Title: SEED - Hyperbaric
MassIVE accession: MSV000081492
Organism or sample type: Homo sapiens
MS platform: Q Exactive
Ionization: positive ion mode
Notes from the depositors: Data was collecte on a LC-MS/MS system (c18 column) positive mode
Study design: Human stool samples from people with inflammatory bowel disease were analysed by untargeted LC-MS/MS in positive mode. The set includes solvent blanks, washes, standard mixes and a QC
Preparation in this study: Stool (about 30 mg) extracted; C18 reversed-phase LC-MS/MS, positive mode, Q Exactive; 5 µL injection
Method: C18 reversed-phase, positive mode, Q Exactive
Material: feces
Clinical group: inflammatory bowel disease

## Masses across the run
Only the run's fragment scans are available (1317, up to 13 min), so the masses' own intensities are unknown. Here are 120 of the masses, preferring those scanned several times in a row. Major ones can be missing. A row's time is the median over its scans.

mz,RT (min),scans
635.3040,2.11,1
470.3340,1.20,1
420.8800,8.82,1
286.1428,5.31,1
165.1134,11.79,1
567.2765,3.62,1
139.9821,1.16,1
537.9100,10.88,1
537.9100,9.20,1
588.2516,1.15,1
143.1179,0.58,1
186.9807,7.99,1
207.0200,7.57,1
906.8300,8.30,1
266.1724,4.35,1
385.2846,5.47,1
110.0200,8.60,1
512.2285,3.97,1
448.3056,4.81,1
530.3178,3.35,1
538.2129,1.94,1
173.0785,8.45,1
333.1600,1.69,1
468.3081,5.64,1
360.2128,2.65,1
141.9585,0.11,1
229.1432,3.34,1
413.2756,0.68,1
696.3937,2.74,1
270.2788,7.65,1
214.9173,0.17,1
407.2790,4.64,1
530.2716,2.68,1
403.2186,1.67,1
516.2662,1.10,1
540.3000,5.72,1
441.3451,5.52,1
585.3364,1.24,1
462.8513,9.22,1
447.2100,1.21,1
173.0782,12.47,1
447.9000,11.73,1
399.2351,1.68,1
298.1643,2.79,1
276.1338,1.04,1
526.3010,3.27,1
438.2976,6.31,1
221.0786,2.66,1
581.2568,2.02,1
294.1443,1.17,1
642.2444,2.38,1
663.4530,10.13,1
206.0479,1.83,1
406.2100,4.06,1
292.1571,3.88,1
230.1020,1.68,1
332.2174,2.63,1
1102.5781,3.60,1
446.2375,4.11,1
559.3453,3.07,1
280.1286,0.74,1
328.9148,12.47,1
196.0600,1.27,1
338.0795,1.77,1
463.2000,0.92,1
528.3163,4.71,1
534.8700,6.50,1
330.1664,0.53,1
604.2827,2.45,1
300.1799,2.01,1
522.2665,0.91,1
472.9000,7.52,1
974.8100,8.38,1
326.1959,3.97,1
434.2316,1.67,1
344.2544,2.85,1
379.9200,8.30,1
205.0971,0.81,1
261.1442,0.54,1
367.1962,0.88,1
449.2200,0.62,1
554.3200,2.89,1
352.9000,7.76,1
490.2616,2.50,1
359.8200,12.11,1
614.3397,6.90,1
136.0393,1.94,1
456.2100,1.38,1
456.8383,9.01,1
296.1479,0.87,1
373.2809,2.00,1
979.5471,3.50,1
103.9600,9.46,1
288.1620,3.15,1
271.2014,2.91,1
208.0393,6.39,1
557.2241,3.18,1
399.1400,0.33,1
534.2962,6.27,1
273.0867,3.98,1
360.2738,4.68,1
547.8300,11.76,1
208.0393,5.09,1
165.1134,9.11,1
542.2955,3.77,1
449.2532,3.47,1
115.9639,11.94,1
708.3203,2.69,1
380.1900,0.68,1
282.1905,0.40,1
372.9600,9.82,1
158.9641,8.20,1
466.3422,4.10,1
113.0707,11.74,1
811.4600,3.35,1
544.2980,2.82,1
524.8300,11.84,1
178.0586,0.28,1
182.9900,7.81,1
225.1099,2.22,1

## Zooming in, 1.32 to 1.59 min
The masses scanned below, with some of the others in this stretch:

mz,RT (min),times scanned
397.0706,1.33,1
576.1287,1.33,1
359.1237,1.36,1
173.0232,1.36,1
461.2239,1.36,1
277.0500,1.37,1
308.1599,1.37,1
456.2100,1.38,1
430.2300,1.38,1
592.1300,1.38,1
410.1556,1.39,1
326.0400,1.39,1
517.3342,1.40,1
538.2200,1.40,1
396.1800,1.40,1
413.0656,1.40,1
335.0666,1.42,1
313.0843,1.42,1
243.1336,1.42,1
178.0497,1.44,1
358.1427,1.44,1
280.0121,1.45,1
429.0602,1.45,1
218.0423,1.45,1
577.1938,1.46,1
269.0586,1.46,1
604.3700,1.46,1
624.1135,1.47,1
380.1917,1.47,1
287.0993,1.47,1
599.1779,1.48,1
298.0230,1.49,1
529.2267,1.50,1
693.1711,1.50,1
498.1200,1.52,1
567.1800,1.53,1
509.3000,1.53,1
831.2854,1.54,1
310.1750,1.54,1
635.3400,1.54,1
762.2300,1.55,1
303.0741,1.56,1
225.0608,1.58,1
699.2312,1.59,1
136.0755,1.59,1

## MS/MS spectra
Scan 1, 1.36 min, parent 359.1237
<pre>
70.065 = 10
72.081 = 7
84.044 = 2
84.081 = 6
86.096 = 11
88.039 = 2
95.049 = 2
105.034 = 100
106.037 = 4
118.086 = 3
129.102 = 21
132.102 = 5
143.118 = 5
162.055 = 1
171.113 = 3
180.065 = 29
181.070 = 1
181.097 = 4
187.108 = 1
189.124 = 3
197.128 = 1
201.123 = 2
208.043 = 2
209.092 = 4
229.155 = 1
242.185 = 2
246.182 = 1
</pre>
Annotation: Ion formula C18H19N2O6+; adduct and structure open.

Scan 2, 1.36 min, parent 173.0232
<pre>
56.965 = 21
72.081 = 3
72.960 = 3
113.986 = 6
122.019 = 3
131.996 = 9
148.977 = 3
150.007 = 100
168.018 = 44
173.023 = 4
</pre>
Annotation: Reads as inorganic or metal-containing ion.

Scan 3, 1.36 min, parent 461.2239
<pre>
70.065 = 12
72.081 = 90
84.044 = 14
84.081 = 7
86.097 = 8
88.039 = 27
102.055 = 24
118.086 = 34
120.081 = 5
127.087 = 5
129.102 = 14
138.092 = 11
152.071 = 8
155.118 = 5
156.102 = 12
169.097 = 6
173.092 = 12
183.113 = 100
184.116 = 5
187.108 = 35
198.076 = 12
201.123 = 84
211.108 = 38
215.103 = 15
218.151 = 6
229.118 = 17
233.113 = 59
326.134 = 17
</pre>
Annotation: Likely formula C19H32N4O9 ([M+H]+, ion C19H33N4O9+).
Ranked candidates for C19H32N4O9 [M+H]+:
CC(C)C(NC(=O)C(CC(=O)O)NC(=O)C(NC(=O)C(N)CCC(=O)O)C(C)C)C(=O)O (in silico) (0.17)
not listed (0.83)

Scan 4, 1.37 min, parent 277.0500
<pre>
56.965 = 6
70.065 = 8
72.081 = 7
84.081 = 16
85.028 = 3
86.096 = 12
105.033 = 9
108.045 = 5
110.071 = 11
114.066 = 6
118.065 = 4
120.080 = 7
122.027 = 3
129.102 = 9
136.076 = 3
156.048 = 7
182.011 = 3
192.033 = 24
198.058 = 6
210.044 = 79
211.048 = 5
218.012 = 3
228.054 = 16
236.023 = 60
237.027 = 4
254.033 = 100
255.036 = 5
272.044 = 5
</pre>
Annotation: Low-mass fragments fit 120.080 C8H10N+, 86.096 C5H12N+, 84.081 C5H10N+, 72.081 C4H10N+, 70.065 C4H8N+. Often a marker: 84.081 (lysine or pipecolate immonium); isomers are possible. No formula scored well. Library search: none.

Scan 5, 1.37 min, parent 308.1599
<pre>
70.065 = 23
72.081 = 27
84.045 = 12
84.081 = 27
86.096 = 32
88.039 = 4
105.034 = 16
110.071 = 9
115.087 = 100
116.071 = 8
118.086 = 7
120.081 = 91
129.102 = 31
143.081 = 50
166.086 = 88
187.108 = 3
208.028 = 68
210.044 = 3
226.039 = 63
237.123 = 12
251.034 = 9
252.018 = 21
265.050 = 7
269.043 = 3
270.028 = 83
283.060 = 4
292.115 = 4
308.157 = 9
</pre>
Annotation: Likely formula C15H21N3O4 ([M+H]+, ion C15H22N3O4+).

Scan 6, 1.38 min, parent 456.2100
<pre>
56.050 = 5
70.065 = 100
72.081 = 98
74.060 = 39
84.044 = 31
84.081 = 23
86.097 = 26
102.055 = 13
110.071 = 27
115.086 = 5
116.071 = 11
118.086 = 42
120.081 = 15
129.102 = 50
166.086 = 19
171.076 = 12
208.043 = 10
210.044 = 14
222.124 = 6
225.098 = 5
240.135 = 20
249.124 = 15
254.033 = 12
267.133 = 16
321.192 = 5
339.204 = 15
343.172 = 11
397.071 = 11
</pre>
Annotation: Low-mass fragments fit 129.102 C6H13N2O+, 118.086 C5H12NO2+, 74.060 C3H8NO+, 72.081 C4H10N+, 70.065 C4H8N+. Often a marker: 70.065 (proline immonium); isomers are possible. Tentative formulas, best first: C22H31N3NaO6+ 0.14. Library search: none.

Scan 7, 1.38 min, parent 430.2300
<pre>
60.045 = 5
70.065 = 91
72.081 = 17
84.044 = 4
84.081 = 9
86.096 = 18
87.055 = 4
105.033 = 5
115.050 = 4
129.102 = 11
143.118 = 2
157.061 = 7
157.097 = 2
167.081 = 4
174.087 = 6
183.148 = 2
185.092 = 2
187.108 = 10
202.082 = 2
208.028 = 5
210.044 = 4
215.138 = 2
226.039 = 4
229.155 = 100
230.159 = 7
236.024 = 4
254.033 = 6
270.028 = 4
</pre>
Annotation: Likely formula C18H31N5O7 ([M+H]+, ion C18H32N5O7+).

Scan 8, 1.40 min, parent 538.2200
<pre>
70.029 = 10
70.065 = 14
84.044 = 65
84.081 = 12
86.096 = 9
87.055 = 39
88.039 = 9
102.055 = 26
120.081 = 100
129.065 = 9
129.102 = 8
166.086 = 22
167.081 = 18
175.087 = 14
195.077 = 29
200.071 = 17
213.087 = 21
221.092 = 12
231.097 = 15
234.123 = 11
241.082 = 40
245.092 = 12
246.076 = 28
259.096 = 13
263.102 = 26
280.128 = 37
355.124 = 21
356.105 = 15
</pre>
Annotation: Low-mass fragments fit 166.086 C9H12NO2+, 120.081 C8H10N+, 102.055 C4H8NO2+, 87.055 C3H7N2O+, 84.044 C4H6NO+. Often a marker: 120.081 (phenylalanine immonium), 84.044 (glutamate or glutamine fragment); isomers are possible. No formula scored well. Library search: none.

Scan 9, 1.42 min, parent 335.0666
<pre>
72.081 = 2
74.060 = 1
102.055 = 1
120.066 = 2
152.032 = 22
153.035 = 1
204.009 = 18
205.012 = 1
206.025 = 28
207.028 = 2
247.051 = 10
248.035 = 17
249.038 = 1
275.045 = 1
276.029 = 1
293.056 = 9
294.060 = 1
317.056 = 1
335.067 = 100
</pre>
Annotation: Losses from the precursor: C2H2O to 293.056, C5H7NO3 to 206.025. [M+Na]+ of C13H16N2O5S, probably Acetaminophen mercapturate, CC(=O)Nc1ccc(O)c(SCC(NC(C)=O)C(=O)O)c1. Likely class: Carboxylic acids and derivatives.
Ranked candidates for C13H16N2O5S [M+Na]+:
Acetaminophen mercapturate, CC(=O)Nc1ccc(O)c(SCC(NC(C)=O)C(=O)O)c1 (0.73)
not listed (0.27)

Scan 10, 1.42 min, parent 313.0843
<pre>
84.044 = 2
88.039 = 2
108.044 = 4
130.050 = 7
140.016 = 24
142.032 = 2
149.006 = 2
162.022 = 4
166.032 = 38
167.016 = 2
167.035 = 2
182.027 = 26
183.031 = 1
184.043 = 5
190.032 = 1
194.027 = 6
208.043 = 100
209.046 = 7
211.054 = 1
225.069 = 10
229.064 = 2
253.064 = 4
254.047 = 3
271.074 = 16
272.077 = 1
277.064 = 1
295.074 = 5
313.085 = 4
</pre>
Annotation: Appears at about the same time as scan 9, and the two masses fit one molecule, C13H16N2O5S, as [M+Na]+ there and [M+H]+ here. Losses from the precursor: C2H2O to 271.074. [M+H]+ of C13H16N2O5S, probably Acetaminophen mercapturate, CC(=O)Nc1ccc(O)c(SCC(NC(C)=O)C(=O)O)c1. Likely class: Carboxylic acids and derivatives.
Ranked candidates for C13H16N2O5S [M+H]+:
Acetaminophen mercapturate, CC(=O)Nc1ccc(O)c(SCC(NC(C)=O)C(=O)O)c1 (0.75)
not listed (0.25)

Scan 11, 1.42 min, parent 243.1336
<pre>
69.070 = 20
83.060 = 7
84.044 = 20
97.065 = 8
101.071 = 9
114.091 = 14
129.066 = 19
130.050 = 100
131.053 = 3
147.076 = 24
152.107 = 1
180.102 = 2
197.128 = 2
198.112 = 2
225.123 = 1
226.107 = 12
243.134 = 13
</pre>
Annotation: Likely formula C11H18N2O4 ([M+H]+, ion C11H19N2O4+).

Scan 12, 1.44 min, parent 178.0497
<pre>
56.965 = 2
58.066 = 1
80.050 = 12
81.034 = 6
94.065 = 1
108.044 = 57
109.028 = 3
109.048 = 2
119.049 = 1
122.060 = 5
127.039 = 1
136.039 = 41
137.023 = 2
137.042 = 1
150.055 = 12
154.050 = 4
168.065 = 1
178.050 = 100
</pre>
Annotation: Ion formula C9H8NO3+; adduct and structure open. Likely class: Benzene and substituted derivatives.

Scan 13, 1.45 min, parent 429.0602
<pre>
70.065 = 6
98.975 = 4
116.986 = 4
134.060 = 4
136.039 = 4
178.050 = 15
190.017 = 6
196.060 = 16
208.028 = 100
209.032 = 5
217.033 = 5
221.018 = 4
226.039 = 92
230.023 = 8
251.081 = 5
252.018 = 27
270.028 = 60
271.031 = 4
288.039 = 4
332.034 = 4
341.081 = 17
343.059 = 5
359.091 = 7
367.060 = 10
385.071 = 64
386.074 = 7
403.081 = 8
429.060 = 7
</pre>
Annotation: Losses from the precursor: CO2 to 385.071. Low-mass fragments fit 70.065 C4H8N+. No formula scored well. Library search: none.

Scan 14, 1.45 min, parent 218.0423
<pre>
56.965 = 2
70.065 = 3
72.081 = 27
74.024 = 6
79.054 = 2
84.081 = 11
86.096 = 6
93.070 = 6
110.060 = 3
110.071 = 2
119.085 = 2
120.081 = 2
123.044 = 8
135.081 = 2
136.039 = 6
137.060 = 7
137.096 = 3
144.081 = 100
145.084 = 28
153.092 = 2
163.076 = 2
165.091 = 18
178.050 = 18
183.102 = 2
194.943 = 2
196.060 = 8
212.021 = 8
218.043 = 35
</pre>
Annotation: Ion formula C9H9NNaO4+; adduct and structure open. This ion alone may not settle the call. Much of the strong signal is not assigned to this ion.

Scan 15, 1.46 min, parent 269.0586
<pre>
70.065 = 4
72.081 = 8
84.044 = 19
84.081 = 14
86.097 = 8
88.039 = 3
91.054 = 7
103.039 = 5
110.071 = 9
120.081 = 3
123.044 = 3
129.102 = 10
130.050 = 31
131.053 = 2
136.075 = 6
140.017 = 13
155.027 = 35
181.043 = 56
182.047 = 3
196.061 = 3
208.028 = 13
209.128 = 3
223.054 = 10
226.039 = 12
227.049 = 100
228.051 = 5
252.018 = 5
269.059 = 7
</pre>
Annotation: Likely formula C11H12N2O4S ([M+H]+, ion C11H13N2O4S+).

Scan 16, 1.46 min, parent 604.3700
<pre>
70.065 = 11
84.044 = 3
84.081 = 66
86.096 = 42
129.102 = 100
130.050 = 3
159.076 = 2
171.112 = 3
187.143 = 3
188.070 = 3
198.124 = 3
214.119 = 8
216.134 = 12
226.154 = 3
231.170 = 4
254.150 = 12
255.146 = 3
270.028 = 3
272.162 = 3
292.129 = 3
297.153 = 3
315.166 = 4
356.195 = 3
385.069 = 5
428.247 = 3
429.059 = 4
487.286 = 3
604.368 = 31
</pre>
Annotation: Low-mass fragments fit 129.102 C6H13N2O+, 86.096 C5H12N+, 84.081 C5H10N+, 70.065 C4H8N+. Often a marker: 86.096 (leucine or isoleucine immonium), 84.081 (lysine or pipecolate immonium); isomers are possible. Tentative formulas, best first: C31H50N5O7+ 0.23. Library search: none.

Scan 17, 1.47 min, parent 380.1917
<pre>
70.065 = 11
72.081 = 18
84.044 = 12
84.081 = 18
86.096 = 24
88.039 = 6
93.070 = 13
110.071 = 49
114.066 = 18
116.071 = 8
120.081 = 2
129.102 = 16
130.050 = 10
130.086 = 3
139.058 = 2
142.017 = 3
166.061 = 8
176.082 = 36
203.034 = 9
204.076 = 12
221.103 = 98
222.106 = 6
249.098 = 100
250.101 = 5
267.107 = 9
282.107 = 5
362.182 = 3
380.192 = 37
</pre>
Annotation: Likely formula C17H25N5O5 ([M+H]+, ion C17H26N5O5+).

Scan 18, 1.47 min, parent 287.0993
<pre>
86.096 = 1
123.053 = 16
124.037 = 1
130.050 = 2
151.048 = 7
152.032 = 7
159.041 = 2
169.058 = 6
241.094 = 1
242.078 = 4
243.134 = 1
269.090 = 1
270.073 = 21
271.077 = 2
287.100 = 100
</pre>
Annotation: Level 2: Phenylacetylglutamine | C13H16N2O4 | [M+Na]+ | C(CCC(N)=O)(NC(=O)Cc1ccccc1)C(=O)O

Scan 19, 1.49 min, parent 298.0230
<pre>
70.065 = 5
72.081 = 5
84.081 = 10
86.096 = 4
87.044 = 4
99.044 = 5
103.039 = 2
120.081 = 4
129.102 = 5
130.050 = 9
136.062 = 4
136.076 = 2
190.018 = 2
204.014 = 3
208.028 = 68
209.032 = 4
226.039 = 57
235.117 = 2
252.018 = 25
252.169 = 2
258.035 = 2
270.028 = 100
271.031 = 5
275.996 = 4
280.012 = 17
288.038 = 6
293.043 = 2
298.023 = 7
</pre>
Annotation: Losses from the precursor: H2O to 280.012, CO to 270.028, CH2O2 to 252.018. Low-mass fragments fit 130.050 C5H8NO3+, 99.044 C5H7O2+, 84.081 C5H10N+, 70.065 C4H8N+. Tentative formulas, best first: C8H12NO9S+ 0.19; C8H14NO7P2+ 0.17. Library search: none.

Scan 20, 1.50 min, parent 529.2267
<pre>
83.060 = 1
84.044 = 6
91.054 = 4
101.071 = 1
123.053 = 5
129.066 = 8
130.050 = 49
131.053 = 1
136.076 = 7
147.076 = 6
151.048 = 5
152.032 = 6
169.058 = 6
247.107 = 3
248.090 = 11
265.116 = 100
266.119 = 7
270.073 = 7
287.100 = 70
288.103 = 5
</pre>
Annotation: Elutes with scan 18, and together they fit one molecule, C13H16N2O4, as [M+Na]+ there and [2M+H]+ here. So this ion is probably C26H33N4O8+.

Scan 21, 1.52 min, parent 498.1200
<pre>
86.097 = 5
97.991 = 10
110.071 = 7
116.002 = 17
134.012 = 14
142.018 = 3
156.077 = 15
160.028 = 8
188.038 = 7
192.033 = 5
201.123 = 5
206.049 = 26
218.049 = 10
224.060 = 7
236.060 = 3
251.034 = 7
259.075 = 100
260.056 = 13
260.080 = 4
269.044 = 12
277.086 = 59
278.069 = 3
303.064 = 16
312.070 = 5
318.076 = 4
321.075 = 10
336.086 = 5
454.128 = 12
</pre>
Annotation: Low-mass fragments fit 156.077 C6H10N3O2+, 110.071 C5H8N3+. No formula scored well. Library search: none.

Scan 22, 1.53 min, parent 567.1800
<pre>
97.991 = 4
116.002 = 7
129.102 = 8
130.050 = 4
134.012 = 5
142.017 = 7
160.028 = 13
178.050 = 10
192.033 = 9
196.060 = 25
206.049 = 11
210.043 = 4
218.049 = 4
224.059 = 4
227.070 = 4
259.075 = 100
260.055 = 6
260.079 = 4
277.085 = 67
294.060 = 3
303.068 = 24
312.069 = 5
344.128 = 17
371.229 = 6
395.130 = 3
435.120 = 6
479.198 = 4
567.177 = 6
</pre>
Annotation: Low-mass fragments fit 129.102 C6H13N2O+. Tentative formulas, best first: C18H36N2O16P+ 0.13. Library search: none.

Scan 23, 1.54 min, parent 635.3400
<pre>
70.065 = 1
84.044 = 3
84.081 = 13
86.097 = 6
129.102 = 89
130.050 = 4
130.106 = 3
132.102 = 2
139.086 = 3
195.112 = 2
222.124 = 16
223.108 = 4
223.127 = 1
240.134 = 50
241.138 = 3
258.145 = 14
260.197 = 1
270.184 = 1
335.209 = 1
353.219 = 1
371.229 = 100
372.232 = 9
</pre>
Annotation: Tentative composition C30H47N6O9+.

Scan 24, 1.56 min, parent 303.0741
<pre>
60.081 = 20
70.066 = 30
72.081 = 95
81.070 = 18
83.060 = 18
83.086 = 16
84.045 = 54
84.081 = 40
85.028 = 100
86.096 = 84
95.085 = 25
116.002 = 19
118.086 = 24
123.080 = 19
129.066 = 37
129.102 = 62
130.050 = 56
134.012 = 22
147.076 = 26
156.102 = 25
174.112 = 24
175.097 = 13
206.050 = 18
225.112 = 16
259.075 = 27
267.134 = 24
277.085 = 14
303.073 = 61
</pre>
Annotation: Low-mass fragments fit 130.050 C5H8NO3+, 129.102 C6H13N2O+, 86.096 C5H12N+, 85.028 C4H5O2+, 72.081 C4H10N+. Often a marker: 86.096 (leucine or isoleucine immonium), 85.028 (the acylcarnitine marker); isomers are possible. Tentative formulas, best first: C12H16ClN2O5+ 0.15. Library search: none.

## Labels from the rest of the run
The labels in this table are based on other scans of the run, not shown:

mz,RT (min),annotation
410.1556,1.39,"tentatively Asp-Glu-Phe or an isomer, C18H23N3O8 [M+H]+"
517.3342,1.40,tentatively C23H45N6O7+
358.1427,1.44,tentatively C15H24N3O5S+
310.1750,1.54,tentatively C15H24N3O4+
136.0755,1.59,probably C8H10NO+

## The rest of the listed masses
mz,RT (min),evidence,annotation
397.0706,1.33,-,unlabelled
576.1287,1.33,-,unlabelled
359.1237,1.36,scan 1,C18H19N2O6+
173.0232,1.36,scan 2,probably an inorganic or metal-containing ion
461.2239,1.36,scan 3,probably C19H32N4O9 [M+H]+
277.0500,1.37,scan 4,unlabelled
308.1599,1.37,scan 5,probably C15H21N3O4 [M+H]+
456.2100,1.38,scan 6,unlabelled
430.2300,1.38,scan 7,probably C18H31N5O7 [M+H]+
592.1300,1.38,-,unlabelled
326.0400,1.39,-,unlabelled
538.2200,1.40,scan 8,unlabelled
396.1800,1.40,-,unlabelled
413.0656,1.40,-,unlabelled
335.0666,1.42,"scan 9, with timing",probably [M+Na]+ of the molecule that gives 313.0843 (likely Acetaminophen mercapturate)
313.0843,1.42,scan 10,"likely Acetaminophen mercapturate, C13H16N2O5S [M+H]+"
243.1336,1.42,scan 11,probably C11H18N2O4 [M+H]+
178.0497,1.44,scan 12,C9H8NO3+
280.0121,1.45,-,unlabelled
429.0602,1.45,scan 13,unlabelled
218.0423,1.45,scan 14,probably C9H9NNaO4+ (the spectrum may be mixed)
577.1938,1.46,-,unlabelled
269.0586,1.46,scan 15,probably C11H12N2O4S [M+H]+
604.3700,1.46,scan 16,unlabelled
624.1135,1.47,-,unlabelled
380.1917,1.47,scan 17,probably C17H25N5O5 [M+H]+
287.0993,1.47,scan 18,"putatively Phenylacetylglutamine, C13H16N2O4 [M+Na]+"
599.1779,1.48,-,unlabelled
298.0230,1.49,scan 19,unlabelled
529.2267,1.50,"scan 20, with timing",probably [2M+H]+ of the molecule that gives 287.0993 (putatively Phenylacetylglutamine)
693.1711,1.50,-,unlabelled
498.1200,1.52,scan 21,unlabelled
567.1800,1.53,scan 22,unlabelled
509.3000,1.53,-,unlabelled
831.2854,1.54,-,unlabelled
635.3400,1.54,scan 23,tentatively C30H47N6O9+
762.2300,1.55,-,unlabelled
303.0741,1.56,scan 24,unlabelled
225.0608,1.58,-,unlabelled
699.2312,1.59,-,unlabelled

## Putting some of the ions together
- At 1.42 min, 2 masses probably come from one molecule, likely Acetaminophen mercapturate (C13H16N2O5S): 313.0843 [M+H]+ and 335.0666 [M+Na]+.
- At 1.47 min, 2 masses probably come from one molecule, putatively Phenylacetylglutamine (C13H16N2O4): 287.0993 [M+Na]+ and 529.2267 [2M+H]+.